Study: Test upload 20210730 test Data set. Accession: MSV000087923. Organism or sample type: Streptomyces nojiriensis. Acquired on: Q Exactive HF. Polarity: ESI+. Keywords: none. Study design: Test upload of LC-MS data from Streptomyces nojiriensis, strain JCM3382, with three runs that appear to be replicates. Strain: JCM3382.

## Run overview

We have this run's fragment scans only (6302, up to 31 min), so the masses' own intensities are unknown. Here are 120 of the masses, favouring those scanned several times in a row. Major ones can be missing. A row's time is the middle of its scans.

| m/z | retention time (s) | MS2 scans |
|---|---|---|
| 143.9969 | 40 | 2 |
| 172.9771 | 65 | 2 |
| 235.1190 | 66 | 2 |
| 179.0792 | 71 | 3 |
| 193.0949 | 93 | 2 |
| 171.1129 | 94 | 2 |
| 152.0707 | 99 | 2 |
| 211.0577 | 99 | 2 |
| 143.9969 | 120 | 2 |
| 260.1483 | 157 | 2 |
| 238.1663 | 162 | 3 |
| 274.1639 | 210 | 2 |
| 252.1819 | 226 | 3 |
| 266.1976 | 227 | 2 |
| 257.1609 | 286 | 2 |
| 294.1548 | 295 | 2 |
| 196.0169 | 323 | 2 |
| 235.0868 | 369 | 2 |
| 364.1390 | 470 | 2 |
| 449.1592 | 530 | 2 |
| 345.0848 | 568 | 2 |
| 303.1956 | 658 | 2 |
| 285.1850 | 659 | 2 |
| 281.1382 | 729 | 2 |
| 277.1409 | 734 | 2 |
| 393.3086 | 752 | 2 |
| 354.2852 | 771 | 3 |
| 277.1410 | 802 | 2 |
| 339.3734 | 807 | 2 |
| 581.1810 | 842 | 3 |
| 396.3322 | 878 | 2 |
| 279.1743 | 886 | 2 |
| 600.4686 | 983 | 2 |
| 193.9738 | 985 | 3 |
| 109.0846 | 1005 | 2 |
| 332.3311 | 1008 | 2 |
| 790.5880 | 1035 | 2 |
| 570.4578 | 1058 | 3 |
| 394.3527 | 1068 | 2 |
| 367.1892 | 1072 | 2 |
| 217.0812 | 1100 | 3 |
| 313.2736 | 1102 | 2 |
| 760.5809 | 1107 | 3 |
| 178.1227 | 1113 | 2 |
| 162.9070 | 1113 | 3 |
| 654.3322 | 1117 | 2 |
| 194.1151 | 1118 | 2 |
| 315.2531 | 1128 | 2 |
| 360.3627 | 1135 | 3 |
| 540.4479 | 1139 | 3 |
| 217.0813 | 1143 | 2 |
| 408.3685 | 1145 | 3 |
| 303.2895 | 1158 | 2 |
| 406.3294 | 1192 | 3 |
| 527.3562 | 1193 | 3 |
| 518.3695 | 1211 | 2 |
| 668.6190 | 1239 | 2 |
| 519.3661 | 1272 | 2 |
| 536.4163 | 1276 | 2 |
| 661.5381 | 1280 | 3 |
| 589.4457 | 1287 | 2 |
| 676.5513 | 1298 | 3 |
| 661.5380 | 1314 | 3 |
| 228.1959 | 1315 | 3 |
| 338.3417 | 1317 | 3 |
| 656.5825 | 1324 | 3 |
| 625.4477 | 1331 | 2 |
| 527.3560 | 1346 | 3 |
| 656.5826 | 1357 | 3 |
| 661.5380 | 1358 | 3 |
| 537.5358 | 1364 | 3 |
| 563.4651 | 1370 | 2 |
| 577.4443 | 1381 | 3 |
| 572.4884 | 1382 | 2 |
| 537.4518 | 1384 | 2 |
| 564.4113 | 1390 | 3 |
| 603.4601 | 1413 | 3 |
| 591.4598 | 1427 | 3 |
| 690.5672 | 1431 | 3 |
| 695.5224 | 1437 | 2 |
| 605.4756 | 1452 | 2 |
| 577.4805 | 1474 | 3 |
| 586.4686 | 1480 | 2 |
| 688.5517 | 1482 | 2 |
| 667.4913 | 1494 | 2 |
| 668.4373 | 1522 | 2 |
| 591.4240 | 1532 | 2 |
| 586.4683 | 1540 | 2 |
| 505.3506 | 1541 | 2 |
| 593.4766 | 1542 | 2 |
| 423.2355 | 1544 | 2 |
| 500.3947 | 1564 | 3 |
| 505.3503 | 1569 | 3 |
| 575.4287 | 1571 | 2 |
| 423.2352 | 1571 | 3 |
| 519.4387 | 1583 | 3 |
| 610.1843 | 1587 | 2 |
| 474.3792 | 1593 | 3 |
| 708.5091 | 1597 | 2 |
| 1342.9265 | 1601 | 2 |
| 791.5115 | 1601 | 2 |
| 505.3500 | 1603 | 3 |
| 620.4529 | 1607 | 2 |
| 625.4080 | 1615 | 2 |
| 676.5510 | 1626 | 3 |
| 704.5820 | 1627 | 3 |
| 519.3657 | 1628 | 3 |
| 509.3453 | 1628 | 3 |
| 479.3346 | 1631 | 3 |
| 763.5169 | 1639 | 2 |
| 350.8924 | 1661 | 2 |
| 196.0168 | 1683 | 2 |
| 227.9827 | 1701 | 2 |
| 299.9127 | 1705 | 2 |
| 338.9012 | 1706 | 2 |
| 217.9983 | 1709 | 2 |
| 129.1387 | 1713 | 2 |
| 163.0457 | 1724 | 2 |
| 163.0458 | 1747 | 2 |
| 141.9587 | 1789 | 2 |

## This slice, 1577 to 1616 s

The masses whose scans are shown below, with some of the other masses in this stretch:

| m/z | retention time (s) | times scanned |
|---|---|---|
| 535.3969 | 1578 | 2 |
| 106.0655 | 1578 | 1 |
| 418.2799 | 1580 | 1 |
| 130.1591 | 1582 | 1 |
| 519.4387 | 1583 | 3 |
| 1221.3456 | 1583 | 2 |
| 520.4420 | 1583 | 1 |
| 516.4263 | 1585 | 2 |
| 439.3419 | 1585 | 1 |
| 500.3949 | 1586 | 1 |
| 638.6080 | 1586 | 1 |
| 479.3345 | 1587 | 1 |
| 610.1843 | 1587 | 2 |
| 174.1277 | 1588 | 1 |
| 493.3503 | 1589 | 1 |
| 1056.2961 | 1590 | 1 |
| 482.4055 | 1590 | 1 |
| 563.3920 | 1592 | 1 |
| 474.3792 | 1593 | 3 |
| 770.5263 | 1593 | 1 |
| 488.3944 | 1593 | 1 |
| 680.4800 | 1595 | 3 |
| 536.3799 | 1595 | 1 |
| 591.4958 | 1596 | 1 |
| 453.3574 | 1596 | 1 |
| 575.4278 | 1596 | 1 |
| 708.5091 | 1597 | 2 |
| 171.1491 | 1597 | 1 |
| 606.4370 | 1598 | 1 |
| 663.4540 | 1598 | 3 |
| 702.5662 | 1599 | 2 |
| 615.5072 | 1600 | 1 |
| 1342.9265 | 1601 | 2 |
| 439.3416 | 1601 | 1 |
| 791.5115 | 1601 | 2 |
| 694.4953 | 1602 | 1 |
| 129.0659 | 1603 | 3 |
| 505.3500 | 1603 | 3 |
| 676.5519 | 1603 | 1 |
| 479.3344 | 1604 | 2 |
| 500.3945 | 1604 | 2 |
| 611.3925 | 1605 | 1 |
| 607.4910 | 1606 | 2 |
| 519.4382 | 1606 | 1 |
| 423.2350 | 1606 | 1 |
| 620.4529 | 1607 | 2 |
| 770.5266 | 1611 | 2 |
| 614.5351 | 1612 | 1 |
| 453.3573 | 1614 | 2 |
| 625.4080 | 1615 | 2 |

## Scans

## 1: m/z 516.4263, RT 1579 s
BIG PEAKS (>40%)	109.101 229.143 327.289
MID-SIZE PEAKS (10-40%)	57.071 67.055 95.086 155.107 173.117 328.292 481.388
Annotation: Composition C29H58NO6+; not identified further. Class: Glycerolipids.

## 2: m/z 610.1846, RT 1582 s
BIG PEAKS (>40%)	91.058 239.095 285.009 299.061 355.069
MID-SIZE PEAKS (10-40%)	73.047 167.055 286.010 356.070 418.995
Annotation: Reads as siloxane background ion.

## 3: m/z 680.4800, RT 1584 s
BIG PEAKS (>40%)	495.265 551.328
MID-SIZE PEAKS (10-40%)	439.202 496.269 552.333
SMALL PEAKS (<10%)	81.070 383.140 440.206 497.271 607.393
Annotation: Peaks explained: 607.393 C38H56O4P+, 495.265 C30H40O4P+, 81.070 C6H9+. Tentatively Tris(2,4-di-tert-butylphenyl)phosphate, CC(C)(C)c1ccc(OP(=O)(Oc2ccc(C(C)(C)C)cc2C(C)(C)C)Oc2ccc(C(C)(C)C)cc2C(C)(C)C)c(C(C)(C)C)c1 or a related isomer (C42H63O4P, [M+NH4]+).

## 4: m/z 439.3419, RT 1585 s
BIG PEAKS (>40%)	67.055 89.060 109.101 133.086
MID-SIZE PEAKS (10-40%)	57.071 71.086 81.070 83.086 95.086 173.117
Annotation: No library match. No formula scored well. Low-mass fragments fit 133.086 C6H13O3+, 109.101 C8H13+, 95.086 C7H11+, 89.060 C4H9O2+, 81.070 C6H9+.

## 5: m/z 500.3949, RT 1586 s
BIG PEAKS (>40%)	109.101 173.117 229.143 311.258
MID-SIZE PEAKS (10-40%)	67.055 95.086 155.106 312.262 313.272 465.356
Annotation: Likely formula C28H50O6 ([M+NH4]+, ion C28H54NO6+). Class: Glycerolipids.

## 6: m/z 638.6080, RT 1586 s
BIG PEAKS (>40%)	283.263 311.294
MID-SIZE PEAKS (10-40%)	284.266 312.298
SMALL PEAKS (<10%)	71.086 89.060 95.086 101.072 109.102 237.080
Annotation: Composition C40H80NO4+; not identified further.

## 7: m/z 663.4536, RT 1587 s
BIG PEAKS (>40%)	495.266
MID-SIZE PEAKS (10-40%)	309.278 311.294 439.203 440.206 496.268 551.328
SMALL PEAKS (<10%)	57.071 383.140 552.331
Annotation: Likely Tris(2,4-di-tert-butylphenyl)phosphate, CC(C)(C)c1ccc(OP(=O)(Oc2ccc(C(C)(C)C)cc2C(C)(C)C)Oc2ccc(C(C)(C)C)cc2C(C)(C)C)c(C(C)(C)C)c1 (C42H63O4P, [M+H]+).

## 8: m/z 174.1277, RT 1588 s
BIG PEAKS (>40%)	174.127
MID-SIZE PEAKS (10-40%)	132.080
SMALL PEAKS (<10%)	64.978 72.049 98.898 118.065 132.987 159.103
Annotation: [M+H]+ of C12H15N; best candidate, uncertain: 2,2,4-Trimethyl-1,2-dihydroquinoline, CC1=CC(C)(C)Nc2ccccc21.

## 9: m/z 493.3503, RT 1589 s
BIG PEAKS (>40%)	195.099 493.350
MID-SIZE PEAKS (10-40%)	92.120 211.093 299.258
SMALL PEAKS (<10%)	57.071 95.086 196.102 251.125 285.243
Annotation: Peaks explained: 299.258 C18H35O3+, 251.125 C12H20NaO4+, 195.099 C9H16NaO3+. Tentative composition C27H50NaO6+.

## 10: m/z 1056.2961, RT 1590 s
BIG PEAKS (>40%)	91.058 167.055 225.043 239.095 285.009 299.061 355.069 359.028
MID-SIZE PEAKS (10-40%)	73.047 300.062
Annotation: Reads as siloxane background ion.

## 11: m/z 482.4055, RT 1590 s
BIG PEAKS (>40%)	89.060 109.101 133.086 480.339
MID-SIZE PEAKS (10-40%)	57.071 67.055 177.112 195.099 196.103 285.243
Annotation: Tentative composition C25H56NO7+. The call may need more than this one scan.
Chance of each structure for C25H52O7 [M+NH4]+:
CCCCCCCCCCCCCOCCOCCOCCOCCOCCOCCO 27%
not listed 73%

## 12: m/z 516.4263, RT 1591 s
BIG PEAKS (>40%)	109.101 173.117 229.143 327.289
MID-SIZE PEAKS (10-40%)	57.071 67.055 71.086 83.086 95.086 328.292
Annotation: Composition C29H58NO6+; not identified further. Class: Glycerolipids.

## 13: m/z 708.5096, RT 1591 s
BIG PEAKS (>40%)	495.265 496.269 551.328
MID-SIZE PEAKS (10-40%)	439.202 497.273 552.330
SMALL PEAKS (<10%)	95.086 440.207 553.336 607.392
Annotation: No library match. No formula scored well. Low-mass fragments fit 95.086 C7H11+.

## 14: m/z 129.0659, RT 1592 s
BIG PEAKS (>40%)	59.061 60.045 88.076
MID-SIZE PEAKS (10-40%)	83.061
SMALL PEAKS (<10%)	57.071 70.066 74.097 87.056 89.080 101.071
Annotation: Composition C5H9N2O2+; not identified further.

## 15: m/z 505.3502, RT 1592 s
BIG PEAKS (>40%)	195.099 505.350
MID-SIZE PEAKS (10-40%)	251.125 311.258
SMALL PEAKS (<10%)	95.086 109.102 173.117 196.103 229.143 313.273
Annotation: Assigned product ions: 251.125 C12H20NaO4+, 195.099 C9H16NaO3+. Likely formula C28H50O6 ([M+Na]+, ion C28H50NaO6+).

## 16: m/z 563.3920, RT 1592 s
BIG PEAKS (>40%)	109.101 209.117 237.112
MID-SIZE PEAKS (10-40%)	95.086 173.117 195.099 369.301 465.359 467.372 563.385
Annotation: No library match. No formula scored well. Low-mass fragments fit 109.101 C8H13+, 95.086 C7H11+.

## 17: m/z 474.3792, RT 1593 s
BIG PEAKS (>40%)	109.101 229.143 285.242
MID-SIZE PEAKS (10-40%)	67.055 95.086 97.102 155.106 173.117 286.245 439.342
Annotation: Assigned product ions: 285.242 C17H33O3+, 109.101 C8H13+. Tentative composition C26H52NO6+.

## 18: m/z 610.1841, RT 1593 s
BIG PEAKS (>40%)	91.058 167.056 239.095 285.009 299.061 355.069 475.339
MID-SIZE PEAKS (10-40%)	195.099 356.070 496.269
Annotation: Reads as siloxane background ion.

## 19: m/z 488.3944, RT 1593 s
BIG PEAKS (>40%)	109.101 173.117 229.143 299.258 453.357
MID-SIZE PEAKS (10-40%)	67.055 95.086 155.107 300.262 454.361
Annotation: Fragment formulas: 453.357 C27H49O5+, 299.258 C18H35O3+, 229.143 C12H21O4+, 109.101 C8H13+. Tentative composition C27H54NO6+.

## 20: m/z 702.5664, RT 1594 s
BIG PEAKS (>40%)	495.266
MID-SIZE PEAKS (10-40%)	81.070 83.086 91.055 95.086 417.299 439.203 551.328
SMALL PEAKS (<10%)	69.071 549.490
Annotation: Tentative composition C43H76NO6+. A better scan would help confirm this. Much of the strong signal is not assigned to this ion.

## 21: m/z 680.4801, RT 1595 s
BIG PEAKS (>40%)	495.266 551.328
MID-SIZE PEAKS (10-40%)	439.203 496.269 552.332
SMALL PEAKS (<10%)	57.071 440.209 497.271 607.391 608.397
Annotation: Assigned product ions: 607.391 C38H56O4P+, 551.328 C34H48O4P+, 495.266 C30H40O4P+, 439.203 C26H32O4P+. Tentatively Tris(2,4-di-tert-butylphenyl)phosphate, CC(C)(C)c1ccc(OP(=O)(Oc2ccc(C(C)(C)C)cc2C(C)(C)C)Oc2ccc(C(C)(C)C)cc2C(C)(C)C)c(C(C)(C)C)c1 or a related isomer (C42H63O4P, [M+NH4]+).
Chance of each structure for C42H63O4P [M+NH4]+:
Tris(2,4-di-tert-butylphenyl)phosphate, CC(C)(C)c1ccc(OP(=O)(Oc2ccc(C(C)(C)C)cc2C(C)(C)C)Oc2ccc(C(C)(C)C)cc2C(C)(C)C)c(C(C)(C)C)c1 43%
tris(3,5-ditert-butylphenyl) phosphate, CC(C)(C)c1cc(OP(=O)(Oc2cc(C(C)(C)C)cc(C(C)(C)C)c2)Oc2cc(C(C)(C)C)cc(C(C)(C)C)c2)cc(C(C)(C)C)c1 5%
not listed 52%

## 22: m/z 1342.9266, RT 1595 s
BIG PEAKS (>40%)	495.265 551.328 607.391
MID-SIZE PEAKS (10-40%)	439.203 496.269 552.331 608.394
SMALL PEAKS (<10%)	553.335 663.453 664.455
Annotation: Composition C84H130NO8P2+; not identified further. This ion alone may not settle the call. Much of the strong signal is not assigned to this ion.

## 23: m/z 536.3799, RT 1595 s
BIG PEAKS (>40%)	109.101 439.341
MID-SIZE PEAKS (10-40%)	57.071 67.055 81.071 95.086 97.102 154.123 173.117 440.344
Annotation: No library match. No formula scored well. Low-mass fragments fit 173.117 C9H17O3+, 154.123 C9H16NO+, 109.101 C8H13+, 97.102 C7H13+, 95.086 C7H11+.

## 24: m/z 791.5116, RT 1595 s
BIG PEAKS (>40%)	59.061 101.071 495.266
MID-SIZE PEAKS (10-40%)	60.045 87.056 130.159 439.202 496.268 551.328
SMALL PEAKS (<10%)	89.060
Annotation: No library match. No formula scored well. Low-mass fragments fit 130.159 C8H20N+, 101.071 C4H9N2O+, 89.060 C4H9O2+, 87.056 C3H7N2O+.

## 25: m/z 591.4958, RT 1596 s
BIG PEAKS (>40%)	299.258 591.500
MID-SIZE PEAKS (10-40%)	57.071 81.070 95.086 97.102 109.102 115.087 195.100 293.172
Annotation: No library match. No formula scored well. Low-mass fragments fit 115.087 C5H11N2O+, 109.102 C8H13+, 97.102 C7H13+, 95.086 C7H11+, 81.070 C6H9+.

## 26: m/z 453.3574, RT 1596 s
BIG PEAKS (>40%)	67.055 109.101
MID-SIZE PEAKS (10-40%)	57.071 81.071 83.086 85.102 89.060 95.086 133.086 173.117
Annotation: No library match. No formula scored well. Low-mass fragments fit 133.086 C6H13O3+, 109.101 C8H13+, 95.086 C7H11+, 89.060 C4H9O2+, 81.071 C6H9+.

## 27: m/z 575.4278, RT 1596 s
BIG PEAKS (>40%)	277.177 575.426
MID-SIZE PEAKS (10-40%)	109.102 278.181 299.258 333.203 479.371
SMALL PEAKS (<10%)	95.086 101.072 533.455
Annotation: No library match. No formula scored well. Low-mass fragments fit 109.102 C8H13+, 101.072 C4H9N2O+, 95.086 C7H11+.

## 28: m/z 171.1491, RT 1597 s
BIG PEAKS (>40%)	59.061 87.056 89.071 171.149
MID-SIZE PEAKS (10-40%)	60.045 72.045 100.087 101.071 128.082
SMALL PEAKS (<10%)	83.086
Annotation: Peaks explained: 101.071 C4H9N2O+, 89.071 C3H9N2O+, 87.056 C3H7N2O+, 72.045 C3H6NO+, 60.045 C2H6NO+, 59.061 C2H7N2+. Likely formula C9H18N2O ([M+H]+, ion C9H19N2O+).

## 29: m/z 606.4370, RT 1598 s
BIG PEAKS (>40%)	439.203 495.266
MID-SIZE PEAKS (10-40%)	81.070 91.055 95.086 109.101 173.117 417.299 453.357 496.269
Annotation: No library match. No formula scored well. Low-mass fragments fit 173.117 C9H17O3+, 109.101 C8H13+, 95.086 C7H11+, 91.055 C7H7+, 81.070 C6H9+.

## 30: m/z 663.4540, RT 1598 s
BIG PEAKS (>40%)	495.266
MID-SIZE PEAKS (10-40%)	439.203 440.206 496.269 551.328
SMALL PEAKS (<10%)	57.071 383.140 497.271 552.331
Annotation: Fragments: 551.328 C34H48O4P+, 495.266 C30H40O4P+, 383.140 C22H24O4P+, 57.071 C4H9+. Likely Tris(2,4-di-tert-butylphenyl)phosphate, CC(C)(C)c1ccc(OP(=O)(Oc2ccc(C(C)(C)C)cc2C(C)(C)C)Oc2ccc(C(C)(C)C)cc2C(C)(C)C)c(C(C)(C)C)c1 (C42H63O4P, [M+H]+). Class: Organic phosphoric acids and derivatives.
Chance of each structure for C42H63O4P [M+H]+:
Tris(2,4-di-tert-butylphenyl)phosphate, CC(C)(C)c1ccc(OP(=O)(Oc2ccc(C(C)(C)C)cc2C(C)(C)C)Oc2ccc(C(C)(C)C)cc2C(C)(C)C)c(C(C)(C)C)c1 83%
not listed 17%

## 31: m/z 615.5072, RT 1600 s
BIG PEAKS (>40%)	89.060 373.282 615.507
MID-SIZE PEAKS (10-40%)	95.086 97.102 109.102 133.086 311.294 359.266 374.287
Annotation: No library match. No formula scored well. Low-mass fragments fit 133.086 C6H13O3+, 109.102 C8H13+, 97.102 C7H13+, 95.086 C7H11+, 89.060 C4H9O2+.

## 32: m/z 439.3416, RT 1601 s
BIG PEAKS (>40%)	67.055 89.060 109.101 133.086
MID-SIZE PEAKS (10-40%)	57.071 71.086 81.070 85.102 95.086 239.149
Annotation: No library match. No formula scored well. Low-mass fragments fit 133.086 C6H13O3+, 109.101 C8H13+, 95.086 C7H11+, 89.060 C4H9O2+, 81.070 C6H9+.

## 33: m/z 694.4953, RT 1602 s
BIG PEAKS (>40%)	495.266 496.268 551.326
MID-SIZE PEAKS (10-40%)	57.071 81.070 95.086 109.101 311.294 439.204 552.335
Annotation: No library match. No formula scored well. Low-mass fragments fit 109.101 C8H13+, 95.086 C7H11+, 81.070 C6H9+.

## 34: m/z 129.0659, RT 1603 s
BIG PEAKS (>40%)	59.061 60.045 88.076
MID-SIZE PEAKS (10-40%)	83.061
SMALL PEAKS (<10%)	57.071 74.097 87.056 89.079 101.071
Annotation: Composition C5H9N2O2+; not identified further.

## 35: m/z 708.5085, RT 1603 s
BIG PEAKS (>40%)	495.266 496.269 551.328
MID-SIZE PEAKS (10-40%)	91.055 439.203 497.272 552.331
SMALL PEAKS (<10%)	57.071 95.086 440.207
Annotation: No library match. No formula scored well. Low-mass fragments fit 95.086 C7H11+, 91.055 C7H7+.

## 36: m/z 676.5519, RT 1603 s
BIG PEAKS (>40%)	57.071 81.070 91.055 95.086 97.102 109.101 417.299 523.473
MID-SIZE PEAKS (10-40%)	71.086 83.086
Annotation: Likely formula C41H70O6 ([M+NH4]+, ion C41H74NO6+).

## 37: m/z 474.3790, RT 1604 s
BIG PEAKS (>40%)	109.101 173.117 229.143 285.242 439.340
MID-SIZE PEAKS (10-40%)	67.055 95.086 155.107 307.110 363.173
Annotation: Peaks explained: 285.242 C17H33O3+, 229.143 C12H21O4+, 173.117 C9H17O3+, 109.101 C8H13+. Tentative composition C26H52NO6+.

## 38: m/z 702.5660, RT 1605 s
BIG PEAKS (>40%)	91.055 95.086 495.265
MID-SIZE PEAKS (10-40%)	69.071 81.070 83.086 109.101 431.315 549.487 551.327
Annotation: Likely formula C43H72O6 ([M+NH4]+, ion C43H76NO6+).

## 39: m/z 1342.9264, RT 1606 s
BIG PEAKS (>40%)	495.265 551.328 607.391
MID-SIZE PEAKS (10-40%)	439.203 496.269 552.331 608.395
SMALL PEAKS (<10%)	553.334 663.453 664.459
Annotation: Composition C84H130NO8P2+; not identified further. This ion alone may not settle the call. Much of the strong signal is not assigned to this ion.

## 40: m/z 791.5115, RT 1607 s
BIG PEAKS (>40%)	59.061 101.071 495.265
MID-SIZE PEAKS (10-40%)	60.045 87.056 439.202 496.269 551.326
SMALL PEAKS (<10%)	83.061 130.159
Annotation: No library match. No formula scored well. Low-mass fragments fit 130.159 C8H20N+, 101.071 C4H9N2O+, 87.056 C3H7N2O+, 83.061 C4H7N2+.

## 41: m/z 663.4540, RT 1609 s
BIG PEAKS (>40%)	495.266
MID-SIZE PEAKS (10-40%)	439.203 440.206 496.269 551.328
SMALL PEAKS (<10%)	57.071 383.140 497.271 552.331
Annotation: Likely Tris(2,4-di-tert-butylphenyl)phosphate, CC(C)(C)c1ccc(OP(=O)(Oc2ccc(C(C)(C)C)cc2C(C)(C)C)Oc2ccc(C(C)(C)C)cc2C(C)(C)C)c(C(C)(C)C)c1 (C42H63O4P, [M+H]+). Class: Organic phosphoric acids and derivatives.
Chance of each structure for C42H63O4P [M+H]+:
Tris(2,4-di-tert-butylphenyl)phosphate, CC(C)(C)c1ccc(OP(=O)(Oc2ccc(C(C)(C)C)cc2C(C)(C)C)Oc2ccc(C(C)(C)C)cc2C(C)(C)C)c(C(C)(C)C)c1 82%
not listed 18%

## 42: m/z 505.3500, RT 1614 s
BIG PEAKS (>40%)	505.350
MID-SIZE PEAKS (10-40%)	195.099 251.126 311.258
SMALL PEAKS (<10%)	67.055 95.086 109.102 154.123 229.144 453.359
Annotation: Tentative composition C28H50NaO6+.

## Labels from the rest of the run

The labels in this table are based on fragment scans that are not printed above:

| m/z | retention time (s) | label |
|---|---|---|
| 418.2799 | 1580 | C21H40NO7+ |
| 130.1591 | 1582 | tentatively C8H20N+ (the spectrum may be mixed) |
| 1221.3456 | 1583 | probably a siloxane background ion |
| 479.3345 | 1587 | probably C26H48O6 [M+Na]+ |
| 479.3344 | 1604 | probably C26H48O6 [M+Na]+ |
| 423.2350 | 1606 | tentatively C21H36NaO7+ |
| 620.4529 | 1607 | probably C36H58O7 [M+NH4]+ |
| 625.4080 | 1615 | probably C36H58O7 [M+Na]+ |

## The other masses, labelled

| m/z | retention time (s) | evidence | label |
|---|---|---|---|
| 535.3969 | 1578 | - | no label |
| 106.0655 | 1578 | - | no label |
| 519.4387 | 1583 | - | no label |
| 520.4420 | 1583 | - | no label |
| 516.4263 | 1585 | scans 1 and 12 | C29H58NO6+ |
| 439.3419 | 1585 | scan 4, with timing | probably [M+H-H2O]+ of the molecule that gives 479.3345 (C26H48O6) |
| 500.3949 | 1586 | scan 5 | probably C28H50O6 [M+NH4]+ |
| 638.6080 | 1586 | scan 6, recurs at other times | C40H80NO4+ (perhaps background, or a peak's tail) |
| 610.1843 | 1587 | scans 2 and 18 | probably a siloxane background ion |
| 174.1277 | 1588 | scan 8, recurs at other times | tentatively 2,2,4-Trimethyl-1,2-dihydroquinoline, C12H15N [M+H]+, usually a lab contaminant (perhaps background, or a peak's tail) |
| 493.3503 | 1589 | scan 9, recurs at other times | tentatively C27H50NaO6+ (perhaps background, or a peak's tail) |
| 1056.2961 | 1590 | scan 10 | probably a siloxane background ion |
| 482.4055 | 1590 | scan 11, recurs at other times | tentatively C25H56NO7+ (perhaps background, or a peak's tail) |
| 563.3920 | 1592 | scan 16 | no label |
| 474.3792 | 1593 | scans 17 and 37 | tentatively C26H52NO6+ |
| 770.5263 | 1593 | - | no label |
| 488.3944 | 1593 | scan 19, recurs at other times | tentatively C27H54NO6+ (perhaps background, or a peak's tail) |
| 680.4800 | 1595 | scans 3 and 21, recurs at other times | tentatively Tris(2,4-di-tert-butylphenyl)phosphate or an isomer, C42H63O4P [M+NH4]+, usually a lab contaminant (perhaps background, or a peak's tail) |
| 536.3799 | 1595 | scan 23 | no label |
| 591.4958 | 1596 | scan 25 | no label |
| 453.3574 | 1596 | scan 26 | no label |
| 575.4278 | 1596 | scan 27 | no label |
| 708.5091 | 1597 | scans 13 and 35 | no label |
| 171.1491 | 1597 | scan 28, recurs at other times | probably C9H18N2O [M+H]+ (perhaps background, or a peak's tail) |
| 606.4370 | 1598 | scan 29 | no label |
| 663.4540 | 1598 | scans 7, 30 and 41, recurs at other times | likely Tris(2,4-di-tert-butylphenyl)phosphate, C42H63O4P [M+H]+, usually a lab contaminant (perhaps background, or a peak's tail) |
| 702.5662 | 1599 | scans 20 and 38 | probably C43H72O6 [M+NH4]+ |
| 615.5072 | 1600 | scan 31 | no label |
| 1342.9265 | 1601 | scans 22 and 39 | probably C84H130NO8P2+ (the spectrum may be mixed) |
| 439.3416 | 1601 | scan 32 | no label |
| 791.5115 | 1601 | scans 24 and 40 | no label |
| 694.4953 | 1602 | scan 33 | no label |
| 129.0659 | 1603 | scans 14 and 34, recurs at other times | C5H9N2O2+ (perhaps background, or a peak's tail) |
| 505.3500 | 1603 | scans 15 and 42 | probably C28H50O6 [M+Na]+ |
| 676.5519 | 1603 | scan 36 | probably C41H70O6 [M+NH4]+ |
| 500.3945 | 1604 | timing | probably [M+NH4]+ of the molecule that gives 505.3500 (C28H50O6) |
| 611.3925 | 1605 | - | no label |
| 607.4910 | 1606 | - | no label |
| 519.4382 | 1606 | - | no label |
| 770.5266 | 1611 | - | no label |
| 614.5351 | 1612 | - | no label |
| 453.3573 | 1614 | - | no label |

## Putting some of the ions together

- At 1587 s, 2 masses probably come from one molecule, C26H48O6: 479.3345 [M+Na]+ and 439.3419 [M+H-H2O]+.
- At 1603 s, 2 masses probably come from one molecule, C28H50O6: 505.3500 [M+Na]+ and 500.3945 [M+NH4]+.